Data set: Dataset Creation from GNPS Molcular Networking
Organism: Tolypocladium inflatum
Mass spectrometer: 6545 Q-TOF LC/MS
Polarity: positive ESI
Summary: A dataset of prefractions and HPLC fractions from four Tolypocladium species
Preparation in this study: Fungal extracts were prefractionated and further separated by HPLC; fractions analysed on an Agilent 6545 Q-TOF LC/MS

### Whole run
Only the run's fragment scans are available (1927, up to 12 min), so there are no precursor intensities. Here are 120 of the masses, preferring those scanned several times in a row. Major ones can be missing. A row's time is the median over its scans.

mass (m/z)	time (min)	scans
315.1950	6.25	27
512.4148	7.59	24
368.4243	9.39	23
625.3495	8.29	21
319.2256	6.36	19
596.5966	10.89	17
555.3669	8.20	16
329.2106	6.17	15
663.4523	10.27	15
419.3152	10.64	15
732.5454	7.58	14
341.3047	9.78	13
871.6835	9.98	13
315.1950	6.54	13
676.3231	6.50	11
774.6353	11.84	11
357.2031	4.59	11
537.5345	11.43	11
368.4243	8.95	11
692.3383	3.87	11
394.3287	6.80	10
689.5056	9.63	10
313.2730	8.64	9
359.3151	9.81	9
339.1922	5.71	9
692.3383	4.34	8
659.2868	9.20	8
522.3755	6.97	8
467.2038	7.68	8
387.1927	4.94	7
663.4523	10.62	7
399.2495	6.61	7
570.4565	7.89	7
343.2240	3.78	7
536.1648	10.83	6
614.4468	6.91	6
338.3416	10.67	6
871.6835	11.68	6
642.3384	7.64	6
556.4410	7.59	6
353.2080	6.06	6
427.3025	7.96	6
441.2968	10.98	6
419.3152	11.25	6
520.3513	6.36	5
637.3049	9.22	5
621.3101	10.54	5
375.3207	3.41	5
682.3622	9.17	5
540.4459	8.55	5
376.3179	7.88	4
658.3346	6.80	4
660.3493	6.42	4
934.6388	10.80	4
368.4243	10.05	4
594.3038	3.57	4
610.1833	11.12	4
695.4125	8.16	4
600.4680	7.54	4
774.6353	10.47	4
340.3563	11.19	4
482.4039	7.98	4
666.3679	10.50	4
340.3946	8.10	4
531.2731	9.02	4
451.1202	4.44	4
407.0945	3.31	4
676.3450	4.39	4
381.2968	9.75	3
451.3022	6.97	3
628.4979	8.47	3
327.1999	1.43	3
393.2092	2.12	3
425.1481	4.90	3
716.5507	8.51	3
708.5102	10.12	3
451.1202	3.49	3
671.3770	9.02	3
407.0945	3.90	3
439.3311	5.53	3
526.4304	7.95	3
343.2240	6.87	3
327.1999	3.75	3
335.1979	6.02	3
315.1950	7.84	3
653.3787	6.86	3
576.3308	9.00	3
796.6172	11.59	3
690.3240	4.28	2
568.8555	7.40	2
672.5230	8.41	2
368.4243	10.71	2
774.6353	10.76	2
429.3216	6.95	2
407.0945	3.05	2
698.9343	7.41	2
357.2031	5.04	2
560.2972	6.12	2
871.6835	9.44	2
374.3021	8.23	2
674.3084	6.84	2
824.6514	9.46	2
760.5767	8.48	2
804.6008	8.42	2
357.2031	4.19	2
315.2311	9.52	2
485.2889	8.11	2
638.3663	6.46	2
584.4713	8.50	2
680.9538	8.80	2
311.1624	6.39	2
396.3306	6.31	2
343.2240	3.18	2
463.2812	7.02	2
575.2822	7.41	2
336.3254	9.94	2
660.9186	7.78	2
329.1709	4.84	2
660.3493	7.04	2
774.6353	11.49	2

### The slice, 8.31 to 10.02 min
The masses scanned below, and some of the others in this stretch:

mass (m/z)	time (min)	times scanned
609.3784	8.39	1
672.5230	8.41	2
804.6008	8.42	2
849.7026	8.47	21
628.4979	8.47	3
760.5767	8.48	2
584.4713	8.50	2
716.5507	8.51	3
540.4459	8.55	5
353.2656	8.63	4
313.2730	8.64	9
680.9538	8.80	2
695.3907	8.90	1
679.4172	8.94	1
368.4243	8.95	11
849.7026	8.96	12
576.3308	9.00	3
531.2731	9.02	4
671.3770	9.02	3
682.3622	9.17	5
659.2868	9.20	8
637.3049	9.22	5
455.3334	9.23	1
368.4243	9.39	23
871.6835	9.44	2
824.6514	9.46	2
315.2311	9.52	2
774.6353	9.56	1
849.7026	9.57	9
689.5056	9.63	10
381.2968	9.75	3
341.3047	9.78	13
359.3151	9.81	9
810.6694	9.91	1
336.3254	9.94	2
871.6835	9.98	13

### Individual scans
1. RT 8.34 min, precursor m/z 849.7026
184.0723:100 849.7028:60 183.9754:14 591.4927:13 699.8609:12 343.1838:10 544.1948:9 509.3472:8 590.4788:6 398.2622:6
Probably PC 39:0, C47H94NO8P, as [M+NH4]+.
Peak formulas, by exact mass:
  m/z 849.7028 C47H98N2O8P+ precursor
  m/z 184.0723 C5H15NO4P+

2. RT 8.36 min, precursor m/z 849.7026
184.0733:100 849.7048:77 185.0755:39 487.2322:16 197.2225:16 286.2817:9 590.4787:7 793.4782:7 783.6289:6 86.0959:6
Ion formula probably C47H98N2O8P+. This scan alone may not settle the call.
Peak formulas, by exact mass:
  m/z 849.7048 C47H98N2O8P+ precursor
  m/z 184.0733 C5H15NO4P+
  m/z 86.0959 C5H12N+

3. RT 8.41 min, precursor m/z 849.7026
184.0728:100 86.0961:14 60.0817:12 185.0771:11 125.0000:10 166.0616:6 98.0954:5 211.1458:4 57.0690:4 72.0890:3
Ion formula C47H98N2O8P+; adduct and structure open. Class: Glycerophospholipids.
Peak formulas, by exact mass:
  m/z 211.1458 C9H24O3P+
  m/z 184.0728 C5H15NO4P+
  m/z 166.0616 C5H13NO3P+
  m/z 125.0000 C2H6O4P+
  m/z 98.0954 C6H12N+
  m/z 86.0961 C5H12N+
  m/z 60.0817 C3H10N+
  m/z 57.0690 C4H9+

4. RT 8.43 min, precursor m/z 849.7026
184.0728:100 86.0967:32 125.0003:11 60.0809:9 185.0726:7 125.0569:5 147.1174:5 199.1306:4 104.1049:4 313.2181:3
Ion formula C47H98N2O8P+; adduct and structure open. Class: Glycerophospholipids.
Peak formulas, by exact mass:
  m/z 184.0728 C5H15NO4P+
  m/z 147.1174 C11H15+
  m/z 125.0003 C2H6O4P+
  m/z 86.0967 C5H12N+
  m/z 60.0809 C3H10N+

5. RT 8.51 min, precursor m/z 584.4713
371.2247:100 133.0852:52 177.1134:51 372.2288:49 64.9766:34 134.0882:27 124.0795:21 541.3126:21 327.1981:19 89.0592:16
[M+NH4]+ of C30H62O9; probably CCCCCCCCCCCCCCOCCOCCOCCOCCOCCOCCOCCOCCO or a near isomer.

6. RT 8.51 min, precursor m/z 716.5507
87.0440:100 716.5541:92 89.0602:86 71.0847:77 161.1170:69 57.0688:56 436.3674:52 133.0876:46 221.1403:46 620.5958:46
Ion formula C36H78NO12+; adduct and structure open.
Peak formulas, by exact mass:
  m/z 716.5541 C36H78NO12+ precursor
  m/z 221.1403 C13H19NO2+•
  m/z 161.1170 C8H17O3+
  m/z 89.0602 C4H9O2+
  m/z 87.0440 C4H7O2+
  m/z 71.0847 C5H11+
  m/z 57.0688 C4H9+

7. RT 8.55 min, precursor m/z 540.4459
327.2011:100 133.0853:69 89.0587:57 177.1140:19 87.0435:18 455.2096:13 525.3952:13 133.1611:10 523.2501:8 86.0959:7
Tentatively CCCCCCCCCCCCCCOCCOCCOCCOCCOCCOCCOCCO or a related isomer (C28H58O8, [M+NH4]+). Class: Organooxygen compounds.
Peak formulas, by exact mass:
  m/z 327.2011 C14H31O8+
  m/z 87.0435 C4H7O2+

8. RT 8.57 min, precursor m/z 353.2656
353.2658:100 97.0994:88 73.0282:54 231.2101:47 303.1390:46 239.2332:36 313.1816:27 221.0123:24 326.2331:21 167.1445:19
Ion formula C19H38NaO4+; adduct and structure open. Another ion of the same compound would help confirm this.

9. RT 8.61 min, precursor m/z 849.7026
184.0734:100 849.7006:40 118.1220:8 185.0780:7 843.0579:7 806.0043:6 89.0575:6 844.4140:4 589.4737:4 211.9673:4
Ion formula C47H98N2O8P+; adduct and structure open. This scan alone may not settle the call.
Peak formulas, by exact mass:
  m/z 849.7006 C47H98N2O8P+ precursor
  m/z 184.0734 C5H15NO4P+
  m/z 118.1220 C6H16NO+

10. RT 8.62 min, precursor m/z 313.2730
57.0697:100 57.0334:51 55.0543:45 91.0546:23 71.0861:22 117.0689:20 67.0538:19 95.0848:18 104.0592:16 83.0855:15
Ion formula C19H37O3+; adduct and structure open.
Peak formulas, by exact mass:
  m/z 117.0689 C9H9+
  m/z 95.0848 C7H11+
  m/z 91.0546 C7H7+
  m/z 83.0855 C6H11+
  m/z 71.0861 C5H11+
  m/z 67.0538 C5H7+
  m/z 57.0697 C4H9+
  m/z 57.0334 C3H5O+
  m/z 55.0543 C4H7+

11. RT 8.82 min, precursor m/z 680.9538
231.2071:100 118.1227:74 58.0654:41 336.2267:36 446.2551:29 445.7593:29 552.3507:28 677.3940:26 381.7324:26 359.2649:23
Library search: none. No confident formula. Small ions: 118.1227 C6H16NO+, 58.0654 C3H8N+.

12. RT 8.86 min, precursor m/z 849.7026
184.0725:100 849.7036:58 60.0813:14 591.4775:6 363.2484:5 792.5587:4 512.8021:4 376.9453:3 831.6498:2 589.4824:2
Ion formula probably C47H98N2O8P+.
Peak formulas, by exact mass:
  m/z 849.7036 C47H98N2O8P+ precursor
  m/z 591.4775 C33H68O6P+
  m/z 184.0725 C5H15NO4P+
  m/z 60.0813 C3H10N+

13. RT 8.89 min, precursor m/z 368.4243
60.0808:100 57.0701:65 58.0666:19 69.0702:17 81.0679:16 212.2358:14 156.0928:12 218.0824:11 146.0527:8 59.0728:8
Tentatively docosyl(trimethyl)azanium, CCCCCCCCCCCCCCCCCCCCCC[N+](C)(C)C or a related isomer (C25H54N, [M]+). Class: Organonitrogen compounds.
Peak formulas, by exact mass:
  m/z 212.2358 C14H30N+ (C11H24 lost)
  m/z 69.0702 C5H9+
  m/z 60.0808 C3H10N+
  m/z 57.0701 C4H9+

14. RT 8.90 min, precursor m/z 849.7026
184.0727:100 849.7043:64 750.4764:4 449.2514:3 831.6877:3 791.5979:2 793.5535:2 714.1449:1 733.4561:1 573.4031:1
Probably PC 39:0, C47H94NO8P, as [M+NH4]+.
Peak formulas, by exact mass:
  m/z 849.7043 C47H98N2O8P+ precursor
  m/z 184.0727 C5H15NO4P+

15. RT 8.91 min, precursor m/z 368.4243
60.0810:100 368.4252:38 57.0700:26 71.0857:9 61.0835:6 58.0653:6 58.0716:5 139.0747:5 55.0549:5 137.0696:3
[M]+ of C25H54N; probably docosyl(trimethyl)azanium, CCCCCCCCCCCCCCCCCCCCCC[N+](C)(C)C or a near isomer. Class: Organonitrogen compounds.
Peak formulas, by exact mass:
  m/z 368.4252 C25H54N+ precursor
  m/z 71.0857 C5H11+
  m/z 60.0810 C3H10N+
  m/z 58.0653 C3H8N+
  m/z 57.0700 C4H9+
  m/z 55.0549 C4H7+

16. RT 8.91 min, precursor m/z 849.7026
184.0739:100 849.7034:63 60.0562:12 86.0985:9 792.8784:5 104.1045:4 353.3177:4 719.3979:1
Ion formula probably C47H98N2O8P+.
Peak formulas, by exact mass:
  m/z 849.7034 C47H98N2O8P+ precursor
  m/z 184.0739 C5H15NO4P+

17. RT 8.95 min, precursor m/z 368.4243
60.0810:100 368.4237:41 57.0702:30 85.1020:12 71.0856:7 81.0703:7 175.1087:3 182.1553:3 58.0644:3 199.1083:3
[M]+ of C25H54N; probably docosyl(trimethyl)azanium, CCCCCCCCCCCCCCCCCCCCCC[N+](C)(C)C or a near isomer. Class: Organonitrogen compounds.
Peak formulas, by exact mass:
  m/z 368.4237 C25H54N+ precursor
  m/z 85.1020 C6H13+
  m/z 71.0856 C5H11+
  m/z 60.0810 C3H10N+
  m/z 57.0702 C4H9+

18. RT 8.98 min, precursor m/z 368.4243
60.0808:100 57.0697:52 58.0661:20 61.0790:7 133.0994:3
Tentatively docosyl(trimethyl)azanium, CCCCCCCCCCCCCCCCCCCCCC[N+](C)(C)C or a related isomer (C25H54N, [M]+). Class: Organonitrogen compounds.
Peak formulas, by exact mass:
  m/z 60.0808 C3H10N+
  m/z 57.0697 C4H9+

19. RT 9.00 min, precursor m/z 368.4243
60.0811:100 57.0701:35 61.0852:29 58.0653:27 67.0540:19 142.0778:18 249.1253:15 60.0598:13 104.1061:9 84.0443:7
Tentatively docosyl(trimethyl)azanium, CCCCCCCCCCCCCCCCCCCCCC[N+](C)(C)C or a related isomer (C25H54N, [M]+).
Peak formulas, by exact mass:
  m/z 60.0811 C3H10N+
  m/z 58.0653 C3H8N+
  m/z 57.0701 C4H9+

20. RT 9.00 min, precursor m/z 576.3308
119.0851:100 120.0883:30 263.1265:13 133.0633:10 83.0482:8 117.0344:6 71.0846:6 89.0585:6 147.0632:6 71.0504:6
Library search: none. No confident formula. Small ions: 119.0851 C9H11+, 71.0846 C5H11+.

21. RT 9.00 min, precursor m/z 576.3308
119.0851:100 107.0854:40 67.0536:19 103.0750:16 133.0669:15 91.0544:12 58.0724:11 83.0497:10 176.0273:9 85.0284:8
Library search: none. No confident formula. Small ions: 119.0851 C9H11+, 107.0854 C8H11+, 91.0544 C7H7+, 85.0284 C4H5O2+, 83.0497 C5H7O+, 67.0536 C5H7+.

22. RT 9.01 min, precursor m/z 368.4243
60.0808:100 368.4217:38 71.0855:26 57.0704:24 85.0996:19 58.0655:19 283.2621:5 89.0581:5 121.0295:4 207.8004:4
[M]+ of C25H54N; probably docosyl(trimethyl)azanium, CCCCCCCCCCCCCCCCCCCCCC[N+](C)(C)C or a near isomer. Class: Organonitrogen compounds.
Peak formulas, by exact mass:
  m/z 368.4217 C25H54N+ precursor
  m/z 71.0855 C5H11+
  m/z 60.0808 C3H10N+
  m/z 58.0655 C3H8N+
  m/z 57.0704 C4H9+

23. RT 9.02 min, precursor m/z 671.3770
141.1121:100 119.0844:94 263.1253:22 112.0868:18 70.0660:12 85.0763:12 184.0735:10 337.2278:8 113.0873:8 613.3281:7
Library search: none. No confident formula. Small ions: 85.0763 C4H9N2+, 70.0660 C4H8N+.

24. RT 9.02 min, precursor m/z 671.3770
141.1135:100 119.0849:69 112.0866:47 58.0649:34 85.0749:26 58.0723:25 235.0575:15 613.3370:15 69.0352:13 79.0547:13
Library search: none. No confident formula. Small ions: 119.0849 C9H11+, 79.0547 C6H7+, 58.0649 C3H8N+.

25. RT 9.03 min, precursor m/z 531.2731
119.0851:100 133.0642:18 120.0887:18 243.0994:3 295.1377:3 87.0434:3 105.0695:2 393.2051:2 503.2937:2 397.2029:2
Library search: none. Formula candidates: C25H43N2O8S+ 0.09. Small ions: 119.0851 C9H11+.

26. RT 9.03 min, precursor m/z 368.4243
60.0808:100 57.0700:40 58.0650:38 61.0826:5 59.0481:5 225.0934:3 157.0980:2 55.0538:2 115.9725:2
[M]+ of C25H54N; probably docosyl(trimethyl)azanium, CCCCCCCCCCCCCCCCCCCCCC[N+](C)(C)C or a near isomer. Class: Organonitrogen compounds.
Peak formulas, by exact mass:
  m/z 60.0808 C3H10N+
  m/z 58.0650 C3H8N+
  m/z 57.0700 C4H9+

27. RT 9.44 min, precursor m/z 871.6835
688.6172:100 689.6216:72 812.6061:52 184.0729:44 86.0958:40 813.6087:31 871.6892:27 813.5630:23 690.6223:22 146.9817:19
Ion formula C47H97N2NaO8P+; adduct and structure open. Class: Glycerophospholipids. Another ion of the same compound would help confirm this.
Peak formulas, by exact mass:
  m/z 871.6892 C47H97N2NaO8P+ precursor
  m/z 813.6087 C43H87N2NaO8P+ (C4H10 lost)
  m/z 146.9817 C2H5NaO4P+
  m/z 86.0958 C5H12N+

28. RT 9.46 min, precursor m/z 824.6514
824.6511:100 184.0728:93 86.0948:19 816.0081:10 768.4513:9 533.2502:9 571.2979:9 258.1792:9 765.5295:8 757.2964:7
Ion C48H91NO7P+, likely [M+H]+ of C48H90NO7P; structure open. Class: Glycerophospholipids.
Peak formulas, by exact mass:
  m/z 824.6511 C48H91NO7P+ precursor
  m/z 184.0728 C5H15NO4P+

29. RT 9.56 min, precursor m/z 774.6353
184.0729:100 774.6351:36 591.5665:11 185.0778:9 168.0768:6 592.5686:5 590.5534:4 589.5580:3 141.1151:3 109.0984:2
ether phosphatidylcholine; PC O-36:1; C44H88NO7P; [M+H]+.
Peak formulas, by exact mass:
  m/z 774.6351 C44H89NO7P+ precursor
  m/z 591.5665 C39H75O3+ (C5H14NO4P lost)
  m/z 184.0729 C5H15NO4P+

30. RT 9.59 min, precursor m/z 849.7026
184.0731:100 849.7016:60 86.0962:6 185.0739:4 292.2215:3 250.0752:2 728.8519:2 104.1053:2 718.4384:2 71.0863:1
Ion formula C47H98N2O8P+; adduct and structure open. Class: Glycerophospholipids.
Peak formulas, by exact mass:
  m/z 849.7016 C47H98N2O8P+ precursor
  m/z 184.0731 C5H15NO4P+
  m/z 86.0962 C5H12N+

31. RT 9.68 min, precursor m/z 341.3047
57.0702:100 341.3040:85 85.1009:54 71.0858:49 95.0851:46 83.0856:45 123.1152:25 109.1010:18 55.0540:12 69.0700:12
Probably MG 18:0, C21H42O4, as [M+H-H2O]+.
Peak formulas, by exact mass:
  m/z 341.3040 C21H41O3+ precursor
  m/z 109.1010 C8H13+
  m/z 95.0851 C7H11+
  m/z 85.1009 C6H13+
  m/z 83.0856 C6H11+
  m/z 71.0858 C5H11+
  m/z 69.0700 C5H9+
  m/z 57.0702 C4H9+
  m/z 55.0540 C4H7+

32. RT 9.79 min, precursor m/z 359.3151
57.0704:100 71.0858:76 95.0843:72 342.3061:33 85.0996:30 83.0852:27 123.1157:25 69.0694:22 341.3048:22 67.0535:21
Appears at about the same time as scan 31, and the two masses fit one molecule, C21H42O4, as [M+H-H2O]+ there and [M+H]+ here. [M+H]+ of MG 18:0, C21H42O4; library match, given at the level the spectrum supports. Branching and the place of the chain on the backbone are not determined.
Peak formulas, by exact mass:
  m/z 341.3048 C21H41O3+ (H2O lost)
  m/z 123.1157 C9H15+
  m/z 83.0852 C6H11+
  m/z 71.0858 C5H11+
  m/z 69.0694 C5H9+
  m/z 67.0535 C5H7+
  m/z 57.0704 C4H9+

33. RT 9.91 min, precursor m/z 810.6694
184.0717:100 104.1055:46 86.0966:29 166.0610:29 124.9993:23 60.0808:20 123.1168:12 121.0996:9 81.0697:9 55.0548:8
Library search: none. No confident formula. Small ions: 123.1168 C9H15+, 86.0966 C5H12N+, 81.0697 C6H9+, 60.0808 C3H10N+, 55.0548 C4H7+.

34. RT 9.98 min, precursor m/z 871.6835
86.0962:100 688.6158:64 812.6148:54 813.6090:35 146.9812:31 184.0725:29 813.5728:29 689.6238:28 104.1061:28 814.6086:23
Ion formula C47H97N2NaO8P+; adduct and structure open. Class: Glycerophospholipids. Another ion of the same compound would help confirm this.
Peak formulas, by exact mass:
  m/z 813.6090 C43H87N2NaO8P+ (C4H10 lost)
  m/z 812.6148 C44H88NNaO8P+ (C3H9N lost)
  m/z 146.9812 C2H5NaO4P+
  m/z 104.1061 C5H14NO+
  m/z 86.0962 C5H12N+

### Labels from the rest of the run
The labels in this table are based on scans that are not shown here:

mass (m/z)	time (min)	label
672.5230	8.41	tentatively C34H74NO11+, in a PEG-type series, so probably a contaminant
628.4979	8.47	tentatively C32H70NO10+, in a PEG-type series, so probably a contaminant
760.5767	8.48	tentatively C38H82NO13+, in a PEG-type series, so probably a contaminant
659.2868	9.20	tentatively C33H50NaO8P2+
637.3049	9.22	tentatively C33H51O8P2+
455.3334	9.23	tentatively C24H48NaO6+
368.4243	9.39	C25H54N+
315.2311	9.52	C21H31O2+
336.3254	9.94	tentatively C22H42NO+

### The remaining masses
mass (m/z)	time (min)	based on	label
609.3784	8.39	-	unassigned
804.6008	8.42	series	probably a PEG-type polymer or detergent, in a series with steps of C2H4O
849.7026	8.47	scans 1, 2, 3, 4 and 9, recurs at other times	likely PC 39:0, C47H94NO8P [M+NH4]+ (perhaps background, or a peak's tail)
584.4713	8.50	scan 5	likely CCCCCCCCCCCCCCOCCOCCOCCOCCOCCOCCOCCOCCO or an isomer, C30H62O9 [M+NH4]+, usually a lab contaminant
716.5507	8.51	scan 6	C36H78NO12+, in a PEG-type series, so probably a contaminant
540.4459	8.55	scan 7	tentatively CCCCCCCCCCCCCCOCCOCCOCCOCCOCCOCCOCCO or an isomer, C28H58O8 [M+NH4]+, usually a lab contaminant
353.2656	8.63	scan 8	probably C19H38NaO4+
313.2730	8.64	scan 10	C19H37O3+
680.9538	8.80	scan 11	unassigned
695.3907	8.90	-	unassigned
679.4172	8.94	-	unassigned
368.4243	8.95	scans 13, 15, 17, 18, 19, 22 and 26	likely docosyl(trimethyl)azanium or an isomer, C25H54N [M]+, usually a lab contaminant
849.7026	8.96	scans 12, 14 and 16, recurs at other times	likely PC 39:0, C47H94NO8P [M+NH4]+ (perhaps background, or a peak's tail)
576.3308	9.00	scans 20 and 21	unassigned
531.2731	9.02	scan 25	unassigned
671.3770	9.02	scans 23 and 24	unassigned
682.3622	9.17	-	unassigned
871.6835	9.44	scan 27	probably C47H97N2NaO8P+
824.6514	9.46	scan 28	probably C48H90NO7P [M+H]+
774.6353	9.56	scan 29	PC O-36:1, C44H88NO7P [M+H]+
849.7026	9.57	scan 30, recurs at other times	C47H98N2O8P+ (perhaps background, or a peak's tail)
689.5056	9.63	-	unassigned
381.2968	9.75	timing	probably [M+Na]+ of the molecule that gives 359.3151 (putatively MG 18:0)
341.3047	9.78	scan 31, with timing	probably [M+H-H2O]+ of the molecule that gives 359.3151 (putatively MG 18:0)
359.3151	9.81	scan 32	putatively MG 18:0, C21H42O4 [M+H]+
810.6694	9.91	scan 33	unassigned
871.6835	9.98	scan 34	probably C47H97N2NaO8P+

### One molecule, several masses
- At 9.81 min, 3 masses probably come from one molecule, putatively MG 18:0 (C21H42O4): 359.3151 [M+H]+, 381.2968 [M+Na]+ and 341.3047 [M+H-H2O]+.